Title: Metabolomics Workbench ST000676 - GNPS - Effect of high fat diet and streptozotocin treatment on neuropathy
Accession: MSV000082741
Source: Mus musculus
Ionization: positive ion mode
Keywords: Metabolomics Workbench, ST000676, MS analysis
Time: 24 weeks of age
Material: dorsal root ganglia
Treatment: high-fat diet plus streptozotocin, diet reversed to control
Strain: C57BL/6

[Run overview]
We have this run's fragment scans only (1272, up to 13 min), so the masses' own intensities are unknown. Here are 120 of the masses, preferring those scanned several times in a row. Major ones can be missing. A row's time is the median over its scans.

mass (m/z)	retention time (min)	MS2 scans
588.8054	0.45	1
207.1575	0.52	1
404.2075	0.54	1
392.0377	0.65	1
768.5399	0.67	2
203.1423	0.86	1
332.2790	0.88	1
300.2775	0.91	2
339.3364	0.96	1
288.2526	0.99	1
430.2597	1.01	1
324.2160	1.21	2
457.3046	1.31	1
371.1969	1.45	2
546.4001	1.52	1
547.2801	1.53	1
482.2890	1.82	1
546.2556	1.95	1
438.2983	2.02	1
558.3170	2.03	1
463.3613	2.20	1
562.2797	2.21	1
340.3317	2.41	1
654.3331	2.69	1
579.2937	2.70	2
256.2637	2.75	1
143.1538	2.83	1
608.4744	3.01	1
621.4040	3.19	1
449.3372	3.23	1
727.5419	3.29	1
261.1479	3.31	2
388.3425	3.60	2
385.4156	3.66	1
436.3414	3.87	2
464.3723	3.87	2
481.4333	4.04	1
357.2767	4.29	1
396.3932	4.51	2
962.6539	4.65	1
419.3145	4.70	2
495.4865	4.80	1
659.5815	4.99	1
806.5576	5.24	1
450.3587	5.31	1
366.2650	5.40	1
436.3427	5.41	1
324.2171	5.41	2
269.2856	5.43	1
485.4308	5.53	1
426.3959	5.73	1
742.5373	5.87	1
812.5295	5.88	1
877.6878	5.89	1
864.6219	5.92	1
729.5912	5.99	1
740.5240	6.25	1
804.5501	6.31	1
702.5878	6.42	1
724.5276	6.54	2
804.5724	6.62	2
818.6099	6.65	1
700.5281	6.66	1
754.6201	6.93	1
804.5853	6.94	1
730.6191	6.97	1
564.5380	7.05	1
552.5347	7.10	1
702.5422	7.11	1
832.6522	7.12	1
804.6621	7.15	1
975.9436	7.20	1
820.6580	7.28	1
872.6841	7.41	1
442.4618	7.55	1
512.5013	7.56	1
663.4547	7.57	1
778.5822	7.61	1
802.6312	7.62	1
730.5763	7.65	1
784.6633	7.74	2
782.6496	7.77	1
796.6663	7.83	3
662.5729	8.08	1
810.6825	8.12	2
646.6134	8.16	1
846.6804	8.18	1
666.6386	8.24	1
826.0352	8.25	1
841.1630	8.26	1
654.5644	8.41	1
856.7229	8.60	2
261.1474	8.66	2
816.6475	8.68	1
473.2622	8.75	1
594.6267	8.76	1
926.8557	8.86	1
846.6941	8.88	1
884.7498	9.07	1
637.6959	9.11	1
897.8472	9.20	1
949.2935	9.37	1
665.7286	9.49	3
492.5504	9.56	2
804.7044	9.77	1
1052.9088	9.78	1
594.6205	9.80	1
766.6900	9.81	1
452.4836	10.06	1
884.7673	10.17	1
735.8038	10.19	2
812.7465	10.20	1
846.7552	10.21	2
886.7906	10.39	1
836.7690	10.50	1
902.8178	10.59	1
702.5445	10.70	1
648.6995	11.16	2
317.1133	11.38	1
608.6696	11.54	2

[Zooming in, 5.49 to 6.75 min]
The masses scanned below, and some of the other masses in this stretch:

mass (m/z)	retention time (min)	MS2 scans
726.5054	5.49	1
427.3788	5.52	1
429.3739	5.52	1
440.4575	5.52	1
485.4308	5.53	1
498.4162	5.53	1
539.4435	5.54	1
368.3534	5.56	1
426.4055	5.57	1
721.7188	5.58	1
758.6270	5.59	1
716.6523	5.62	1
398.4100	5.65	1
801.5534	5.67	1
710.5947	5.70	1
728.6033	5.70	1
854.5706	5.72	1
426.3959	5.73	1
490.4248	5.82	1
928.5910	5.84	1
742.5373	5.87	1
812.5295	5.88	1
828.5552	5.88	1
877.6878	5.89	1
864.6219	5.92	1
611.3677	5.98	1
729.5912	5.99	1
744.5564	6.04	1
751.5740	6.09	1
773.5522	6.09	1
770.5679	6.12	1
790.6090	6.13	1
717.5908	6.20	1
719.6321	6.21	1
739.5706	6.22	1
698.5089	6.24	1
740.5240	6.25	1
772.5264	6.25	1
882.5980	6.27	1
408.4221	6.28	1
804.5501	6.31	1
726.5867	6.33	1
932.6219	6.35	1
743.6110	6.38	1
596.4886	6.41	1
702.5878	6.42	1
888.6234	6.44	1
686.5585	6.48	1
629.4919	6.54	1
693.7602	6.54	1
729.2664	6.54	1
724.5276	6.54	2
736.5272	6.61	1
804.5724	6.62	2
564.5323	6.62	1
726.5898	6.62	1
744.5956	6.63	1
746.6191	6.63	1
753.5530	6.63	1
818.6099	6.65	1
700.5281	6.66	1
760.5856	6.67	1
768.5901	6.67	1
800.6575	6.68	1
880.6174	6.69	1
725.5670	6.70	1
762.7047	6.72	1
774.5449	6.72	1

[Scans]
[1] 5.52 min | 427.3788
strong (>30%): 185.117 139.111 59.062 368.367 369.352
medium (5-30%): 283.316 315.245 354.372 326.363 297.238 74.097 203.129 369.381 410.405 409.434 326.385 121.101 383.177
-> Peaks explained: 203.129 C10H19O4+, 185.117 C10H17O3+, 139.111 C9H15O+, 121.101 C9H13+. Ion C26H51O4+, likely [M+H]+ of C26H50O4; structure open.

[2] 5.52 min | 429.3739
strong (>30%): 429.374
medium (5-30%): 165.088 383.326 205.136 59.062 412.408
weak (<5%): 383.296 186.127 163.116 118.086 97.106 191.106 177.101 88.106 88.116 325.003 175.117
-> The ion is C29H49O2+. This scan alone may not settle the call.

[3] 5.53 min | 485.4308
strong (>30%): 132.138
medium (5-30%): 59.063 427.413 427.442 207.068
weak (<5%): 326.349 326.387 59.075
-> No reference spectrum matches. Formula candidates: C28H57N2O4+ 0.33. By mass alone: 132.138 C7H18NO+.

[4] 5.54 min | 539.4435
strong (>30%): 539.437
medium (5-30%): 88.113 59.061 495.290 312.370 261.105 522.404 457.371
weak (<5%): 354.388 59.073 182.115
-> Tentative composition C31H59N2O5+. Another ion of the same compound would help confirm this.

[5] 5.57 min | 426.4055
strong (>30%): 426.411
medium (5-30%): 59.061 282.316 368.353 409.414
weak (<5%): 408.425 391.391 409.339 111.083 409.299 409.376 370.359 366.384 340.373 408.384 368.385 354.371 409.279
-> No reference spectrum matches. Formula candidates: C25H52N3O2+ 0.50. Neutral losses: NH3 to 409.376, C2H4O2 to 366.384. By mass alone: 59.061 C2H7N2+.

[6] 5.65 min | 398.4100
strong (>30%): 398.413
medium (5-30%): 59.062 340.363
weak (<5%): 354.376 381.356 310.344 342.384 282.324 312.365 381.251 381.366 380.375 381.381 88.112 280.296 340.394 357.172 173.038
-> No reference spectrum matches. No formula scored well. Neutral losses: NH3 to 381.381. By mass alone: 88.112 C5H14N+.

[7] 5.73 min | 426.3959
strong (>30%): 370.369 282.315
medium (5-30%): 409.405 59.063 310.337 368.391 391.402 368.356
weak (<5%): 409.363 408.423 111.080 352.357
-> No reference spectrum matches. Formula candidates: C26H52NO3+ 0.22.

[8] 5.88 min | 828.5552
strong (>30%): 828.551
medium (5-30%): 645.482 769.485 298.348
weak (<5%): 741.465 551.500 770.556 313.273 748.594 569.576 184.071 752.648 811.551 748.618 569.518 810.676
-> Assigned ions: 313.273 C19H37O3+, 298.348 C20H44N+. Ion C46H80NNaO8P+, likely [M+Na]+ of C46H80NO8P; structure open. (p = 0.85) Likely class: Glycerophospholipids.

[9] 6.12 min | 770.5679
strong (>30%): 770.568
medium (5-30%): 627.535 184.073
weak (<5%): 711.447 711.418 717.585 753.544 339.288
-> Tentative composition C43H81NO8P+. This scan alone may not settle the call. (p = 0.75)

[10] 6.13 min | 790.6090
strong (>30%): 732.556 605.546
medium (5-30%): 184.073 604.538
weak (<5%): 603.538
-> Tentative composition C47H85NO6P+. Another ion of the same compound would help confirm this.

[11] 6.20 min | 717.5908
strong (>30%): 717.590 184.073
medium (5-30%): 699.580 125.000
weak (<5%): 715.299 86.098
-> Assigned ions: 699.580 C40H80N2O5P+, 184.073 C5H15NO4P+. sphingomyelin; SM 35:1;O2; C40H81N2O6P; [M+H]+.

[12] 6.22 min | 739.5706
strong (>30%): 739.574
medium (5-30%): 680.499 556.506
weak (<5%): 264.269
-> Comes out with scan 11, and together they fit one molecule, C40H81N2O6P, as [M+H]+ there and [M+Na]+ here. That would make the ion C40H81N2NaO6P+.

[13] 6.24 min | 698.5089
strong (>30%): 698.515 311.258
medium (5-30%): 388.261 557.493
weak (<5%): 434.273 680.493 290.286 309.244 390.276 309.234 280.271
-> Assigned ions: 557.493 C37H65O3+, 388.261 C20H39NO4P+, 311.258 C19H35O3+. A weak lead: PE O-34:4, C39H72NO7P, [M+H]+. (p = 0.64)

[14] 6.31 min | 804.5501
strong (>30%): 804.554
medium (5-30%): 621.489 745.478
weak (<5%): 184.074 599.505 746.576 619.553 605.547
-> Ion C44H80NNaO8P+, likely [M+Na]+ of C44H80NO8P; structure open. (p = 0.73) Likely class: Glycerophospholipids.

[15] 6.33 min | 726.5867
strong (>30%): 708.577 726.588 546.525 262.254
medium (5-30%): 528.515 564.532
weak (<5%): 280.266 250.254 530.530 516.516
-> A weak lead: HexCer 36:2;O2, C42H79NO8, [M+H]+. (p = 0.63)

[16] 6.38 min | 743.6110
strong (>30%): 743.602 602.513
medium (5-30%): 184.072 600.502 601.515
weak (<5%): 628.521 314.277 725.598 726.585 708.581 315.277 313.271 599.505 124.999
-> Likely the lipid SM 37:2;O2 (C42H83N2O6P, [M+H]+). This scan alone may not settle the call. (p = 0.77)

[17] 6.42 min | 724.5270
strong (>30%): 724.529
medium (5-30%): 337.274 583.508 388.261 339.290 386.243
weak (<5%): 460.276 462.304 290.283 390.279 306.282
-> Fragment formulas: 583.508 C39H67O3+, 386.243 C20H37NO4P+, 339.290 C21H39O3+, 337.274 C21H37O3+. A weak lead: PE O-36:5, C41H74NO7P, [M+H]+. (p = 0.64)

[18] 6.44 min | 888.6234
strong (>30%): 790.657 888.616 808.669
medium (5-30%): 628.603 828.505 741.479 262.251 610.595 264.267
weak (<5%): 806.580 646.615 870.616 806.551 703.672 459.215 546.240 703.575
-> Assigned product ions: 808.669 C48H90NO8+, 790.657 C48H88NO7+, 264.267 C18H34N+, 262.251 C18H32N+. A weak lead: SHexCer 42:3;O2, C48H89NO11S, [M+H]+. (p = 0.98)

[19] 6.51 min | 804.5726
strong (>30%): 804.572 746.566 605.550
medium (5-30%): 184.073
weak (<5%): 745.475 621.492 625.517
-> Tentative composition C43H83NO10P+. This scan alone may not settle the call. (p = 0.72).
Candidates for C43H82NO10P [M+H]+, with the chance of each:
- CCCCCCCCC=CCCCCCCCC(=O)OC(COC(=O)CCCCCCCCCCCCCCCCC)COP(=O)(O)OCCNCC(=O)O, p=0.12
- PT(18:0/18:1(9Z)), CCCCCCCCC=CCCCCCCCC(=O)OC(COC(=O)CCCCCCCCCCCCCCCCC)COP(=O)(O)OC(C)C(N)C(=O)O, p=0.04
- something else, p=0.84

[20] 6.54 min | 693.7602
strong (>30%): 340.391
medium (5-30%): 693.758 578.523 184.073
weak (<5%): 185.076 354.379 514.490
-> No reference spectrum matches. Formula candidates: C46H97N2O+ 0.20.

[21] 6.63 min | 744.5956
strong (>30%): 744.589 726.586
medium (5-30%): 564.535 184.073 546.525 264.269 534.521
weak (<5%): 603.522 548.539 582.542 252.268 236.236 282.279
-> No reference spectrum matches. Formula candidates: C41H83N3O6P+ 0.13. Neutral losses: H2O to 726.586, C6H12O6 to 564.535.

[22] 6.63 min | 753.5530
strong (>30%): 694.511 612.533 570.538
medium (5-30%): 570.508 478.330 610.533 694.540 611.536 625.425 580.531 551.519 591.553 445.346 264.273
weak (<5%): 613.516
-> Tentative composition C42H78N2O7P+. Another ion of the same compound would help confirm this. (p = 0.51)

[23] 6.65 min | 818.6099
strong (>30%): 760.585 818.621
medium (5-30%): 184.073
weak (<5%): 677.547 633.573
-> Tentative composition C48H85NO7P+. This scan alone may not settle the call. Much of the strong signal is not assigned to this ion.

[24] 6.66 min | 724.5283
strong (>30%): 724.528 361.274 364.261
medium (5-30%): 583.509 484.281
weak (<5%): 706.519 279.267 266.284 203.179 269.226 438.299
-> Peaks explained: 583.509 C39H67O3+, 361.274 C23H37O3+. A weak lead: PE O-36:5, C41H74NO7P, [M+H]+. (p = 0.59)

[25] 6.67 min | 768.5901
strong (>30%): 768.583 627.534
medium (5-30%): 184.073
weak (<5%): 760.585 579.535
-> Ion C44H83NO7P+, likely [M+H]+ of C44H82NO7P; structure open. (p = 0.75)

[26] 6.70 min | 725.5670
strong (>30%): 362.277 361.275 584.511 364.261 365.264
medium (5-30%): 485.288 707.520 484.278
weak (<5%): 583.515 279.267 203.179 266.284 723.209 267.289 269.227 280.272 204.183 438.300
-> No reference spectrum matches. Formula candidates: C41H77N2O8+ 0.11.

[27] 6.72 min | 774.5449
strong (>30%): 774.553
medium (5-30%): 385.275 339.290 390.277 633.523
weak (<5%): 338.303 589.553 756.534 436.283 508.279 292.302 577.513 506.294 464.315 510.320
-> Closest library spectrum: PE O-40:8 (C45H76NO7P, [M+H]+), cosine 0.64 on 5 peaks; too weak to name it. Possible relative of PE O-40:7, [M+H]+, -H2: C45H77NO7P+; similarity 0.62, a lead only. No formula scored well. Neutral losses: C2H8NO4P to 633.523.

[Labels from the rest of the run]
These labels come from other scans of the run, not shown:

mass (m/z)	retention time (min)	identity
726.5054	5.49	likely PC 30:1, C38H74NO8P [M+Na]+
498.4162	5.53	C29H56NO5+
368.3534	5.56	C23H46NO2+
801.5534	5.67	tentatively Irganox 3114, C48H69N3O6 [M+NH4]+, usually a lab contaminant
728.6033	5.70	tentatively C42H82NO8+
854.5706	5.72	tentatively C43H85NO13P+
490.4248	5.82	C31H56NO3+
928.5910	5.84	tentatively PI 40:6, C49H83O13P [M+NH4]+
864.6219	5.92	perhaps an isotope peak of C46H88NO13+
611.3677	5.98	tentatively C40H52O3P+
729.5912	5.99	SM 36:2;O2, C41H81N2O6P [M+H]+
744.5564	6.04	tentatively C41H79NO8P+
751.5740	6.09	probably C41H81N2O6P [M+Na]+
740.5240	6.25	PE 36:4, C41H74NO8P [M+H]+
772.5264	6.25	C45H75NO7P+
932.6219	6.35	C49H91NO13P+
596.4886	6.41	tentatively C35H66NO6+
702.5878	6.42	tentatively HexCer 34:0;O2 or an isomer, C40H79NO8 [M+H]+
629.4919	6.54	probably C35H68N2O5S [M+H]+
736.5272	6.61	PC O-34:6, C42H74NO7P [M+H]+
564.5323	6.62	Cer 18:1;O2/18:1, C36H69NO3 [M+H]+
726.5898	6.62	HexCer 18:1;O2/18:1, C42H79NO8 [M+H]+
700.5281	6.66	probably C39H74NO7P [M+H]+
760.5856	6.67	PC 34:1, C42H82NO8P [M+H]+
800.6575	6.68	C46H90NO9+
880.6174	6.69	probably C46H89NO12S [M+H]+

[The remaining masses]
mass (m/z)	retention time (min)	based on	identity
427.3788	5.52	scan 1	probably C26H50O4 [M+H]+
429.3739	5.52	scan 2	probably C29H49O2+
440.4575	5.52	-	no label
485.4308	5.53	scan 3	no label
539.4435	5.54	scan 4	tentatively C31H59N2O5+
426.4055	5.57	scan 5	no label
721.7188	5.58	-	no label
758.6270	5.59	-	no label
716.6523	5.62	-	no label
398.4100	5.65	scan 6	no label
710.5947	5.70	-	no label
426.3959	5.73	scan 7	no label
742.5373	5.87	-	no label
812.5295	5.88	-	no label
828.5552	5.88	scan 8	probably C46H80NO8P [M+Na]+
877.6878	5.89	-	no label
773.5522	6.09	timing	probably [M+2Na-H]+ of the molecule that gives 751.5740 (C41H81N2O6P)
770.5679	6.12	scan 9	tentatively C43H81NO8P+
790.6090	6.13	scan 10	tentatively C47H85NO6P+
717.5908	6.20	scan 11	SM 35:1;O2, C40H81N2O6P [M+H]+
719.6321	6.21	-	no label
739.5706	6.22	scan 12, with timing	probably [M+Na]+ of the molecule that gives 717.5908 (SM 35:1;O2)
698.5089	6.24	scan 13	tentatively PE O-34:4, C39H72NO7P [M+H]+
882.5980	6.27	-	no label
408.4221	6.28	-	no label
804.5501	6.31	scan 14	probably C44H80NO8P [M+Na]+
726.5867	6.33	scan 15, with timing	tentatively HexCer 36:2;O2, C42H79NO8 [M+H]+, though it may just be [M+H-NH3]+ of the molecule that gives 743.6110 (likely SM 37:2;O2)
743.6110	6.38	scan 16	likely SM 37:2;O2, C42H83N2O6P [M+H]+
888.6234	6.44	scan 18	tentatively SHexCer 42:3;O2, C48H89NO11S [M+H]+
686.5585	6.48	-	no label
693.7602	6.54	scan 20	no label
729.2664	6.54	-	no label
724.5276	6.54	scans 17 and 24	tentatively PE O-36:5, C41H74NO7P [M+H]+
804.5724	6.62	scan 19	tentatively C43H83NO10P+
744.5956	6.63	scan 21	no label
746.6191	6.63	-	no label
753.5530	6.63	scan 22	tentatively C42H78N2O7P+
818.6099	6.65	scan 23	tentatively C48H85NO7P+ (the spectrum may be mixed)
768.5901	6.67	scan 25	probably C44H82NO7P [M+H]+
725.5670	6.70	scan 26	no label
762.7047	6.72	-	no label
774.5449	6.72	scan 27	no label

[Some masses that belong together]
- At 6.09 min, 2 masses probably come from one molecule, C41H81N2O6P: 751.5740 [M+Na]+ and 773.5522 [M+2Na-H]+.
- At 6.20 min, 2 masses probably come from one molecule, SM 35:1;O2 (C40H81N2O6P): 717.5908 [M+H]+ and 739.5706 [M+Na]+.